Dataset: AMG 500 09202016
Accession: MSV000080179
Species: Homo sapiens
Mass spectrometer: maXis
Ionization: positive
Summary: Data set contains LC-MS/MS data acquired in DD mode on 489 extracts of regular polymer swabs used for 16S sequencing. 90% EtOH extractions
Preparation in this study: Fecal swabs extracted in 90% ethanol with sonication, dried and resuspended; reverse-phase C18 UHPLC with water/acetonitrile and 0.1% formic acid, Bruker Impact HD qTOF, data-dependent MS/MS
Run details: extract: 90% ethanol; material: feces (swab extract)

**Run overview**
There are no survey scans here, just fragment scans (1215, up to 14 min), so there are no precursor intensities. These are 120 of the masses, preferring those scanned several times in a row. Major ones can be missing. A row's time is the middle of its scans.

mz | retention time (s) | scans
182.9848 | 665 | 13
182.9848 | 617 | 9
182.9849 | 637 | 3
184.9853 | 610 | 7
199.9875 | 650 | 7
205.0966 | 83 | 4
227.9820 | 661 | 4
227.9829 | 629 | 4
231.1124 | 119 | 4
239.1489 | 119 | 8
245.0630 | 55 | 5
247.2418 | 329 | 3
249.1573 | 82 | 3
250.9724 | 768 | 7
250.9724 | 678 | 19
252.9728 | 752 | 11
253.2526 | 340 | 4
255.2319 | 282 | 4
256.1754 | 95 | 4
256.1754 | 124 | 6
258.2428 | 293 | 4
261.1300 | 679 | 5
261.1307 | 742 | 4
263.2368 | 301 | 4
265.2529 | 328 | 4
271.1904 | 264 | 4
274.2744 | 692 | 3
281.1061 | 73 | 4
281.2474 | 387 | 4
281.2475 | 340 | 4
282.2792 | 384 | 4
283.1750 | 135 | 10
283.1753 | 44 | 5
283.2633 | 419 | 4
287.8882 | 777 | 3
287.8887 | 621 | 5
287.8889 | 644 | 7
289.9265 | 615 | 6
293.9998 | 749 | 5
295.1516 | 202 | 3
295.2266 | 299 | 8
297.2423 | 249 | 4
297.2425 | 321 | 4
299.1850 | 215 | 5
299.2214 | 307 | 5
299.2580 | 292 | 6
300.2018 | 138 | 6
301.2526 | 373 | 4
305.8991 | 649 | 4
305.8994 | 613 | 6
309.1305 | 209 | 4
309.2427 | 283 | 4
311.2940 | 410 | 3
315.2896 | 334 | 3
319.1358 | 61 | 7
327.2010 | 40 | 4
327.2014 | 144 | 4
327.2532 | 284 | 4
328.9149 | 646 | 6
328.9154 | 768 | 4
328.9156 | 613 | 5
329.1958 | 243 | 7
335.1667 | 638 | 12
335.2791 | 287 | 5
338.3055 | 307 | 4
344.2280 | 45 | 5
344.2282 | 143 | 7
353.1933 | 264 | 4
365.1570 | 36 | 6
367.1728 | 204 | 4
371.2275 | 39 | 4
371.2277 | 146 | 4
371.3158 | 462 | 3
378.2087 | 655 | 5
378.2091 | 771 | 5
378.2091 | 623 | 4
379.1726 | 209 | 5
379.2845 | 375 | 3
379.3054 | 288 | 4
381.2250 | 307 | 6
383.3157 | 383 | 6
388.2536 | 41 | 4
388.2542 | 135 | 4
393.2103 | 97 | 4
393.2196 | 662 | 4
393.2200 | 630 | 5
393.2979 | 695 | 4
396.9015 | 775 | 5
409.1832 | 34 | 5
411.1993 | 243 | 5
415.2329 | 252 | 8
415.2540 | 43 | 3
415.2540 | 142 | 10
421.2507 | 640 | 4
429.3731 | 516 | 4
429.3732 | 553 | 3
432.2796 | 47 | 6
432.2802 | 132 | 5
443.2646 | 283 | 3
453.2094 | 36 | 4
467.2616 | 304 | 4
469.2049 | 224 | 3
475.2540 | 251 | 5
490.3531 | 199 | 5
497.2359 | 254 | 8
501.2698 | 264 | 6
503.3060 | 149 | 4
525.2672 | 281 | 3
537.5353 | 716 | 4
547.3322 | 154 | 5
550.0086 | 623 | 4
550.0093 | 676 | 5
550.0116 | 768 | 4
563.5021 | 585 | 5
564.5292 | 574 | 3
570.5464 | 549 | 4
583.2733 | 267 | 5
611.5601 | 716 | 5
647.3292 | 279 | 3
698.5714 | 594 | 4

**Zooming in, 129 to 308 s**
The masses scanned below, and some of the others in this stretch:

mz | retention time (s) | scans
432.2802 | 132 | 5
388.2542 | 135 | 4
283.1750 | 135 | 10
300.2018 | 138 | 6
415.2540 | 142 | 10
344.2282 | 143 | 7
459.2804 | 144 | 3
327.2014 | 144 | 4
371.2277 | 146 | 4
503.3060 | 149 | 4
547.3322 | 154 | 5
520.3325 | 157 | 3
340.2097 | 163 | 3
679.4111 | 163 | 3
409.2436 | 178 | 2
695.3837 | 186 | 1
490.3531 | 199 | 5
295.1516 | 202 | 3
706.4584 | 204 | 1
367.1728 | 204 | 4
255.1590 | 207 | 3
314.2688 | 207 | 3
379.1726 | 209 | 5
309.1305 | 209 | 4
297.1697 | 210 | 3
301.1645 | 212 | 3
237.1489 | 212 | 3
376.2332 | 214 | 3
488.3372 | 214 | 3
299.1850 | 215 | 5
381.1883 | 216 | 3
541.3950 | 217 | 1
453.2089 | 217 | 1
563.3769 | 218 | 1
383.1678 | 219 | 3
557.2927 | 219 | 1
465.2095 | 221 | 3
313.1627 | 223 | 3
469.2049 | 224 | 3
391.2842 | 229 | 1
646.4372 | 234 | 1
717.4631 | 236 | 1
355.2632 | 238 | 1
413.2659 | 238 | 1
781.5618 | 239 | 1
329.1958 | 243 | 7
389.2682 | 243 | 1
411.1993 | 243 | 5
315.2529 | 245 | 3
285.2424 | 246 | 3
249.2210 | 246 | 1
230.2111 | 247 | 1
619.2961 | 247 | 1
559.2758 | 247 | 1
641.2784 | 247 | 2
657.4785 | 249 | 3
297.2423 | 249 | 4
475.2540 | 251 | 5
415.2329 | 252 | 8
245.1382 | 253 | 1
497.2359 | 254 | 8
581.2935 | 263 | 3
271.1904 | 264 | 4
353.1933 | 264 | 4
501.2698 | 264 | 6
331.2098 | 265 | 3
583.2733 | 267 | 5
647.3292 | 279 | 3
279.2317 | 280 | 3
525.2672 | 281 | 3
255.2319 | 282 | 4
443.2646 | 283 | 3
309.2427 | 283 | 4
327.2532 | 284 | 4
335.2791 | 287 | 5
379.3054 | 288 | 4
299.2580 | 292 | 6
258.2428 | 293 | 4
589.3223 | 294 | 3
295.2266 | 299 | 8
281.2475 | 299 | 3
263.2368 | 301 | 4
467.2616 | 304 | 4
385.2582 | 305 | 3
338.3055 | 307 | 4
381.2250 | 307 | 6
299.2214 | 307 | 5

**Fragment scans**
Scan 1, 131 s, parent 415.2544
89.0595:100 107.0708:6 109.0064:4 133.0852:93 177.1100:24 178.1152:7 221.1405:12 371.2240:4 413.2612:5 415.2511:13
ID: [M+H]+ of C18H38O10, probably Nonaethylene glycol, OCCOCCOCCOCCOCCOCCOCCOCCOCCO. Likely class: Organooxygen compounds. A better scan would help confirm this.
Peak assignments: 89.0595 = C4H9O2+ from *CCOCCO | 133.0852 = C6H13O3+ from *CCOCCOCCO | 415.2511 = precursor
Structure candidates for C18H38O10 [M+H]+, most likely first: 89% Nonaethylene glycol, OCCOCCOCCOCCOCCOCCOCCOCCOCCO | 11% not listed

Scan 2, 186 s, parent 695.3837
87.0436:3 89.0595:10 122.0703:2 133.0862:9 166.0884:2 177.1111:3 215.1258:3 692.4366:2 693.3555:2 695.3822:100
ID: Ion C31H60NaO15+, likely [M+Na]+ of C31H60O15; structure open. This ion alone may not settle the call.
Peak assignments: 87.0436 = C4H7O2+ | 89.0595 = C4H9O2+ | 133.0862 = C6H13O3+ | 177.1111 = C8H17O4+ | 215.1258 = C11H19O4+ | 695.3822 = precursor

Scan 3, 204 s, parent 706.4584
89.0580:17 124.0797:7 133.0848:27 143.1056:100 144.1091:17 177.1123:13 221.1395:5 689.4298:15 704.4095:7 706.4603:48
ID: Neutral losses: NH3 to 689.4298. By mass alone: 143.1056 C8H15O2+.

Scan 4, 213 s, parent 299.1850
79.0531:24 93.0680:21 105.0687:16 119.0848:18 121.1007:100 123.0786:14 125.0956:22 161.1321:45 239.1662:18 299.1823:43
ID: Ion C16H27O5+, likely [M+H]+ of C16H26O5; structure open.
Peak assignments: 79.0531 = C6H7+ | 105.0687 = C8H9+ | 119.0848 = C9H11+ | 121.1007 = C9H13+ | 125.0956 = C8H13O+ | 161.1321 = C12H17+ | 299.1823 = precursor

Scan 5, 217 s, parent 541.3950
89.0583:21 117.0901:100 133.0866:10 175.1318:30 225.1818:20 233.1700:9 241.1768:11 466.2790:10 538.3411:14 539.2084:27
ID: [M+H]+ of C27H56O10, probably PPG (9), CC(O)COC(C)COC(C)COC(C)COC(C)COC(C)COC(C)COC(C)COC(C)CO. Likely class: Organooxygen compounds.
Peak assignments: 89.0583 = C4H9O2+ from *COC(C)CO | 117.0901 = C6H13O2+ | 175.1318 = C9H19O3+
Structure candidates for C27H56O10 [M+H]+, most likely first: 85% PPG (9), CC(O)COC(C)COC(C)COC(C)COC(C)COC(C)COC(C)COC(C)COC(C)CO | 15% not listed

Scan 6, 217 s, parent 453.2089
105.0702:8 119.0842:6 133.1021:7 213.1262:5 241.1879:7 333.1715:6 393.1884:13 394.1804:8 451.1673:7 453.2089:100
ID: Composition C21H34NaO9+; not identified further.

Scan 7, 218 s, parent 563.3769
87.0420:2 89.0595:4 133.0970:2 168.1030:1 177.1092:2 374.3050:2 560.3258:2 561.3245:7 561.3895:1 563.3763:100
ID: Appears at about the same time as scan 5, and together they fit one molecule, C27H56O10, as [M+H]+ there and [M+Na]+ here. That would make the ion C27H56NaO10+.

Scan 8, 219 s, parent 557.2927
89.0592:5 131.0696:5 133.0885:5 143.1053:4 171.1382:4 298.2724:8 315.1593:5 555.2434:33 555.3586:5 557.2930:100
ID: By mass alone: 131.0696 C6H11O3+, 89.0592 C4H9O2+.

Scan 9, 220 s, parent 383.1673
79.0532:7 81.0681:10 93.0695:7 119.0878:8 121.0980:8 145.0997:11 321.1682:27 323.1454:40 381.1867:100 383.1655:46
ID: Composition C17H28NaO8+; not identified further. A better scan would help confirm this.

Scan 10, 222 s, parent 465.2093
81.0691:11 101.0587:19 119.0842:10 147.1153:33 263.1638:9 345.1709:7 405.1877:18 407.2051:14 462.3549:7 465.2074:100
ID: Ion formula probably C22H34NaO9+.

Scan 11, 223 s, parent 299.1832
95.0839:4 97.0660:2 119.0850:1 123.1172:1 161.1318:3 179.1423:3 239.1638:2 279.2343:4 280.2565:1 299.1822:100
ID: Composition C14H28NaO5+; not identified further. This ion alone may not settle the call.

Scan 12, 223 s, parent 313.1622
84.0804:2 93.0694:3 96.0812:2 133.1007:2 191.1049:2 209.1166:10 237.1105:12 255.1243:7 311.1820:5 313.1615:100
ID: By mass alone: 133.1007 C10H13+, 93.0694 C7H9+, 84.0804 C5H10N+.

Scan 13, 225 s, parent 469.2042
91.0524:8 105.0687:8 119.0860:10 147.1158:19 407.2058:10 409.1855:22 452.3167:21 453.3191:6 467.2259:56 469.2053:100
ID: By mass alone: 147.1158 C11H15+.

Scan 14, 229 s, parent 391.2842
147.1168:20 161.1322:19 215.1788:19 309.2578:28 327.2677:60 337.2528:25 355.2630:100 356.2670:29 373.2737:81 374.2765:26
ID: Ion C24H39O4+, likely [M+H]+ of C24H38O4; structure open.

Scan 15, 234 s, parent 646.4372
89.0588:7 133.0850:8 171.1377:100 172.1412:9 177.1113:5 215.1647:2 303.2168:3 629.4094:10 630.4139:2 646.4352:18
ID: [M+NH4]+ of C30H60O13, probably CCCCCCCC(=O)OCCOCCOCCOCCOCCOCCOCCOCCOCCOCCOCCO. Likely class: Fatty Acyls.
Peak assignments: 89.0588 = C4H9O2+ from *CCOCCO | 133.0850 = C6H13O3+ from *CCOCCOCCO | 171.1377 = C10H19O2+ from *CCOC(=O)CCCCCCC | 177.1113 = C8H17O4+ from *CCOCCOCCOCCO | 629.4094 = C30H61O13+ (NH3 lost) | 646.4352 = precursor
Structure candidates for C30H60O13 [M+NH4]+, most likely first: 73% CCCCCCCC(=O)OCCOCCOCCOCCOCCOCCOCCOCCOCCOCCOCCO | 7% CCCCC(CC)C(=O)OCCOCCOCCOCCOCCOCCOCCOCCOCCOCCOCCO | 20% not listed

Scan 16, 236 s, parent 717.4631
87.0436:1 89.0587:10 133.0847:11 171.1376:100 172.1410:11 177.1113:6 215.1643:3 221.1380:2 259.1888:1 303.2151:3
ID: [M+H]+ of C34H68O15, probably CCCCCCCC(=O)OCCOCCOCCOCCOCCOCCOCCOCCOCCOCCOCCOCCOCCO. Likely class: Fatty Acyls.
Peak assignments: 89.0587 = C4H9O2+ from *CCOCCO | 133.0847 = C6H13O3+ from *CCOCCOCCO | 171.1376 = C10H19O2+ from *CCOC(=O)CCCCCCC | 177.1113 = C8H17O4+ from *CCOCCOCCOCCO
Structure candidates for C34H68O15 [M+H]+, most likely first: 75% CCCCCCCC(=O)OCCOCCOCCOCCOCCOCCOCCOCCOCCOCCOCCOCCOCCO | 25% not listed

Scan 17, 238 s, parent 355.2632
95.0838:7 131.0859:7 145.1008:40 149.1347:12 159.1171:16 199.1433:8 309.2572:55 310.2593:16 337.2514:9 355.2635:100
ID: Composition C24H35O2+; not identified further. A better scan would help confirm this.
Peak assignments: 145.1008 = C11H13+ | 309.2572 = C23H33+ (CH2O2 lost) | 337.2514 = C24H33O+ (H2O lost) | 355.2635 = precursor
Structure candidates for C24H38O4 [M+H-2H2O]+, most likely first: 11% 3a,7k-chenodeoxy-cholic-acid, CC(CCC(=O)O)C1CCC2C3C(=O)CC4CC(O)CCC4(C)C3CCC12C | 89% not listed

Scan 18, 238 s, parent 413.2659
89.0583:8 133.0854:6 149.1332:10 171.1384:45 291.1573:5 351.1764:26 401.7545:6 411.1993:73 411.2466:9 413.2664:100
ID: Ion formula probably C24H38NaO4+. A better scan would help confirm this.

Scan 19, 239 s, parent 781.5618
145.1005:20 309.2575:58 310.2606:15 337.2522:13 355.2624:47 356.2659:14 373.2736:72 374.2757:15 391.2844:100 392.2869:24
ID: Composition C48H77O8+; not identified further.

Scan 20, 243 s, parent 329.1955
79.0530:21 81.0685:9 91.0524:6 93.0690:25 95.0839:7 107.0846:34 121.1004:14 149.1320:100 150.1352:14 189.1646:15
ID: Ion C17H29O6+, likely [M+H]+ of C17H28O6; structure open. A better scan would help confirm this.
Peak assignments: 79.0530 = C6H7+ | 81.0685 = C6H9+ | 93.0690 = C7H9+ | 107.0846 = C8H11+ | 121.1004 = C9H13+ | 149.1320 = C11H17+

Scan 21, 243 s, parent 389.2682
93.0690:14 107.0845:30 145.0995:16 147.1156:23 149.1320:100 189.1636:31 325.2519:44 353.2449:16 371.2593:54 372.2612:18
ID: Ion C24H37O4+, likely [M+H]+ of C24H36O4; structure open. Likely class: Steroids and steroid derivatives.
Peak assignments: 93.0690 = C7H9+ | 107.0845 = C8H11+ | 145.0995 = C11H13+ | 147.1156 = C11H15+ | 149.1320 = C11H17+ | 189.1636 = C14H21+ | 325.2519 = C23H33O+ (CH2O2 + H2O lost) | 353.2449 = C24H33O2+ (2 H2O lost)
Structure candidates for C24H36O4 [M+H]+, most likely first: 35% 3,12-Diketocholanic acid, CC(CCC(=O)O)C1CCC2C3CCC4CC(=O)CCC4(C)C3CC(=O)C12C | 4% 7,12-Dioxo-5beta-cholan-24-oic acid, CC(CCC(=O)O)C1CCC2C3C(=O)CC4CCCCC4(C)C3CC(=O)C12C | 3% 3,11-Dioxo-5beta-cholan-24-oic Acid, CC(CCC(=O)O)C1CCC2C3CCC4CC(=O)CCC4(C)C3C(=O)CC12C | 58% not listed

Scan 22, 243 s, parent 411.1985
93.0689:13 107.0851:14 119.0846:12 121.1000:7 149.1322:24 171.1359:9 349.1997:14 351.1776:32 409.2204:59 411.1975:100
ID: Ion C19H32NaO8+, likely [M+Na]+ of C19H32O8; structure open. Likely class: Carboxylic acids and derivatives.
Peak assignments: 93.0689 = C7H9+ | 107.0851 = C8H11+ | 119.0846 = C9H11+ | 121.1000 = C9H13+ | 149.1322 = C11H17+ | 351.1776 = C19H27O6+ | 411.1975 = precursor

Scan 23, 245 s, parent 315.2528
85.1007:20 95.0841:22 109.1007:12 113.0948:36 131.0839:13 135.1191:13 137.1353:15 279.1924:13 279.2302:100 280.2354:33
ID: Ion C18H35O4+, likely [M+H]+ of C18H34O4; structure open.
Peak assignments: 85.1007 = C6H13+ | 95.0841 = C7H11+ | 109.1007 = C8H13+ | 113.0948 = C7H13O+ | 131.0839 = C10H11+ | 279.2302 = C18H31O2+ (2 H2O lost)

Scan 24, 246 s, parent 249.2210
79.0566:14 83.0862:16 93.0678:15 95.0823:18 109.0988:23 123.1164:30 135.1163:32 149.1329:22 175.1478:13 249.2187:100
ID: By mass alone: 135.1163 C10H15+, 123.1164 C9H15+.

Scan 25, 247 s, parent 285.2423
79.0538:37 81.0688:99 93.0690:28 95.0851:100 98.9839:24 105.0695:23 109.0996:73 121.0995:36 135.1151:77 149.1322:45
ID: Composition C17H33O3+; not identified further. A better scan would help confirm this.
Peak assignments: 79.0538 = C6H7+ | 81.0688 = C6H9+ | 93.0690 = C7H9+ | 95.0851 = C7H11+ | 105.0695 = C8H9+ | 109.0996 = C8H13+ | 149.1322 = C11H17+

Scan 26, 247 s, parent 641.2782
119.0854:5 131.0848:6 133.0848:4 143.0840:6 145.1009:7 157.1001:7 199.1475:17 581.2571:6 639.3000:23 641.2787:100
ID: By mass alone: 157.1001 C12H13+, 145.1009 C11H13+, 131.0848 C10H11+, 119.0854 C9H11+.

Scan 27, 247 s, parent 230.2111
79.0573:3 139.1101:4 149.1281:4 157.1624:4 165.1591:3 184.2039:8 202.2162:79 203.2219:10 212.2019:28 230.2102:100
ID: Ion C13H28NO2+, likely [M+H]+ of C13H27NO2; structure open. A better scan would help confirm this.
Peak assignments: 202.2162 = C12H28NO+ (CO lost) | 230.2102 = precursor

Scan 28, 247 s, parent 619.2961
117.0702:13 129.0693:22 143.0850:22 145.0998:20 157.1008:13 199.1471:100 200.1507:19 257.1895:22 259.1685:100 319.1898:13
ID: By mass alone: 157.1008 C12H13+, 143.0850 C11H11+, 129.0693 C10H9+.

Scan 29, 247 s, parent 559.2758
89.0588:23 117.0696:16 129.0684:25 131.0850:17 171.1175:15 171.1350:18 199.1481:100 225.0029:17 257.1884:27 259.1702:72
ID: By mass alone: 131.0850 C10H11+, 117.0696 C9H9+, 89.0588 C4H9O2+.

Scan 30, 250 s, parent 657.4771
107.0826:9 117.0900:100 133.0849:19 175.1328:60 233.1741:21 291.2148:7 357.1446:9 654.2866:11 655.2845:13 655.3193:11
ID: [M+H]+ of C33H68O12, probably PPG (11), CC(O)COC(C)COC(C)COC(C)COC(C)COC(C)COC(C)COC(C)COC(C)COC(C)COC(C)CO. Likely class: Organooxygen compounds.
Peak assignments: 117.0900 = C6H13O2+ | 133.0849 = C6H13O3+ | 175.1328 = C9H19O3+ | 233.1741 = C12H25O4+ | 291.2148 = C15H31O5+
Structure candidates for C33H68O12 [M+H]+, most likely first: 76% PPG (11), CC(O)COC(C)COC(C)COC(C)COC(C)COC(C)COC(C)COC(C)COC(C)COC(C)COC(C)CO | 24% not listed

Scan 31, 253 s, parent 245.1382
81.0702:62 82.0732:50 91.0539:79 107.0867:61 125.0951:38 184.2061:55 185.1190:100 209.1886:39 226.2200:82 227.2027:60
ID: Ion formula probably C12H21O5+.

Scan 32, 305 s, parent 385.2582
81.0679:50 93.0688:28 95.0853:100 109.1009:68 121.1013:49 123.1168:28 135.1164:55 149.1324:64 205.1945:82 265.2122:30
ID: Ion C21H37O6+, likely [M+H]+ of C21H36O6; structure open.
Peak assignments: 93.0688 = C7H9+ | 95.0853 = C7H11+ | 109.1009 = C8H13+ | 121.1013 = C9H13+ | 123.1168 = C9H15+ | 135.1164 = C10H15+ | 149.1324 = C11H17+ | 205.1945 = C15H25+

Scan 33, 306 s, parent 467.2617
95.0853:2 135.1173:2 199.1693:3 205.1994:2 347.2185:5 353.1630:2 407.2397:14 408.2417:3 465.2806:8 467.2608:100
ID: Ion C23H40NaO8+, likely [M+Na]+ of C23H40O8; structure open. A better scan would help confirm this.
Peak assignments: 95.0853 = C7H11+ | 347.2185 = C19H32NaO4+ | 467.2608 = precursor

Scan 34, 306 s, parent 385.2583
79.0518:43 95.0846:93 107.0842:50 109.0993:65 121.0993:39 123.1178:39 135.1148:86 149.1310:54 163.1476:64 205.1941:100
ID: Ion C21H37O6+, likely [M+H]+ of C21H36O6; structure open.

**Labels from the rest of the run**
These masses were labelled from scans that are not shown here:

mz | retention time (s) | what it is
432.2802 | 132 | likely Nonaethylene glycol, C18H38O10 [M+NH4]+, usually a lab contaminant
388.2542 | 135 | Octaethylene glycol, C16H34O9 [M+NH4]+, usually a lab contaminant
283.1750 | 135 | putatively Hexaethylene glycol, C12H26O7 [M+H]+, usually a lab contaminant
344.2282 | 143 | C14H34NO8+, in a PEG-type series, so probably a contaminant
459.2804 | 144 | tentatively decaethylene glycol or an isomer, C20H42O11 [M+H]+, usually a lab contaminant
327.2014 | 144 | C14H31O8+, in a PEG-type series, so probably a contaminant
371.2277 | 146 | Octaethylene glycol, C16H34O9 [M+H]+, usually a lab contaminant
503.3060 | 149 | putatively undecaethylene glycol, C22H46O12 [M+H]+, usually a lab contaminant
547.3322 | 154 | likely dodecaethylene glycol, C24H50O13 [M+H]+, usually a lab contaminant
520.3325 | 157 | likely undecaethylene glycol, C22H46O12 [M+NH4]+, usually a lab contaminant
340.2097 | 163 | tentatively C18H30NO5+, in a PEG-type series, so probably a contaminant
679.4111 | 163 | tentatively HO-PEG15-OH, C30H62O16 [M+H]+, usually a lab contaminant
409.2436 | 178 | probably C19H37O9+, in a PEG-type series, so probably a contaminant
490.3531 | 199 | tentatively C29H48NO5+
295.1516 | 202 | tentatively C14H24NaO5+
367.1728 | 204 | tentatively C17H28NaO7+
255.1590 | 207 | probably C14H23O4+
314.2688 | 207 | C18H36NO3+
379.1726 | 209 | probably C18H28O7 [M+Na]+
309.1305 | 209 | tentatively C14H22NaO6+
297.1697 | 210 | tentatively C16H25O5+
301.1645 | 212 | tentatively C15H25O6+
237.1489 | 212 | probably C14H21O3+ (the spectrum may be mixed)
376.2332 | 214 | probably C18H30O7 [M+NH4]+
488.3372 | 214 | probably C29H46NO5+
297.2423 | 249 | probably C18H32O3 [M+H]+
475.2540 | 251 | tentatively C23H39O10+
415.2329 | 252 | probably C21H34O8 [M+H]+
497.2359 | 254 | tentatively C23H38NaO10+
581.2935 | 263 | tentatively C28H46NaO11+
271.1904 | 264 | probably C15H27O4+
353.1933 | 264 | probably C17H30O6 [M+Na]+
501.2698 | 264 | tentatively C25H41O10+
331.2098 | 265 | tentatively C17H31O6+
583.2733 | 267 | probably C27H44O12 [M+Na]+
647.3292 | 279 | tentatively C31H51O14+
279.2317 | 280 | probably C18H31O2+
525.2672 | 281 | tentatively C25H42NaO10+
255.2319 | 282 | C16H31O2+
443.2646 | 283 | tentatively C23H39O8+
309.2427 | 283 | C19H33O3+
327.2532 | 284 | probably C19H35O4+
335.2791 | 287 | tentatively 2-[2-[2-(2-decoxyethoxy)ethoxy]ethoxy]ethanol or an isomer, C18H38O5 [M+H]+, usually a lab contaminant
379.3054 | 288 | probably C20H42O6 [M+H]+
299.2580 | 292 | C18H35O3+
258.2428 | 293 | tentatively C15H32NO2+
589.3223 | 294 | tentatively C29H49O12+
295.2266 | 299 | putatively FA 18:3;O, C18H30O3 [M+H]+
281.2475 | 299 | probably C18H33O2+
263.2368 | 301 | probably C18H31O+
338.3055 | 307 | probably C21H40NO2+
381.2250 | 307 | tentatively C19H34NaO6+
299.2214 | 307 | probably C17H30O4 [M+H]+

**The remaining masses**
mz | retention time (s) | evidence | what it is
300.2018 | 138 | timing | probably [M+NH4]+ of the molecule that gives 283.1750 (putatively Hexaethylene glycol), usually a lab contaminant
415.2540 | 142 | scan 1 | likely Nonaethylene glycol, C18H38O10 [M+H]+, usually a lab contaminant
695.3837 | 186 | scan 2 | probably C31H60O15 [M+Na]+
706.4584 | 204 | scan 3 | unknown
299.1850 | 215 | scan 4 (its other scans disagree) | probably C16H26O5 [M+H]+
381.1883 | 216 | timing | probably [M+Na]+ of the molecule that gives 376.2332 (C18H30O7)
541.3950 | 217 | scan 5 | likely PPG (9), C27H56O10 [M+H]+, usually a lab contaminant
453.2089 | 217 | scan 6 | probably C21H34NaO9+
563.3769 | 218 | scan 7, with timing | probably [M+Na]+ of the molecule that gives 541.3950 (likely PPG (9)), usually a lab contaminant
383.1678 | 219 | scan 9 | probably C17H28NaO8+
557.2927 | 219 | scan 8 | unknown
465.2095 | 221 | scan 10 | tentatively C22H34NaO9+
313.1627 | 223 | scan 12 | unknown
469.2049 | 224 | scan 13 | unknown
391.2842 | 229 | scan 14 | probably C24H38O4 [M+H]+
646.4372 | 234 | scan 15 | likely CCCCCCCC(=O)OCCOCCOCCOCCOCCOCCOCCOCCOCCOCCOCCO, C30H60O13 [M+NH4]+, usually a lab contaminant
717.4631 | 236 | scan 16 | likely CCCCCCCC(=O)OCCOCCOCCOCCOCCOCCOCCOCCOCCOCCOCCOCCOCCO, C34H68O15 [M+H]+, usually a lab contaminant
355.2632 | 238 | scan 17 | probably C24H35O2+
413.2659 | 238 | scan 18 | tentatively C24H38NaO4+
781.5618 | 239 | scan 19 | probably C48H77O8+
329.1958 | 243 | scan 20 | probably C17H28O6 [M+H]+
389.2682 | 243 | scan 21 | probably C24H36O4 [M+H]+
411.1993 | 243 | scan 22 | probably C19H32O8 [M+Na]+
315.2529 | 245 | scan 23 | probably C18H34O4 [M+H]+
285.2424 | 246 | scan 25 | probably C17H33O3+
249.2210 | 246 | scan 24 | unknown
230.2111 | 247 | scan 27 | probably C13H27NO2 [M+H]+
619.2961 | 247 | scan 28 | unknown
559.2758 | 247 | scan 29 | unknown
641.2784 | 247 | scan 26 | unknown
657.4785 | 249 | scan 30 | likely PPG (11), C33H68O12 [M+H]+, usually a lab contaminant
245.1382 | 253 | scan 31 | tentatively C12H21O5+
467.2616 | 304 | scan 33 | probably C23H40O8 [M+Na]+
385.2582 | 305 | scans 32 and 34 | probably C21H36O6 [M+H]+

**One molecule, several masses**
- At 135 s, 2 masses probably come from one molecule, putatively Hexaethylene glycol (C12H26O7), usually a lab contaminant: 283.1750 [M+H]+ and 300.2018 [M+NH4]+.
- At 214 s, 2 masses probably come from one molecule, C18H30O7: 376.2332 [M+NH4]+ and 381.1883 [M+Na]+.
- At 217 s, 2 masses probably come from one molecule, likely PPG (9) (C27H56O10), usually a lab contaminant: 541.3950 [M+H]+ and 563.3769 [M+Na]+.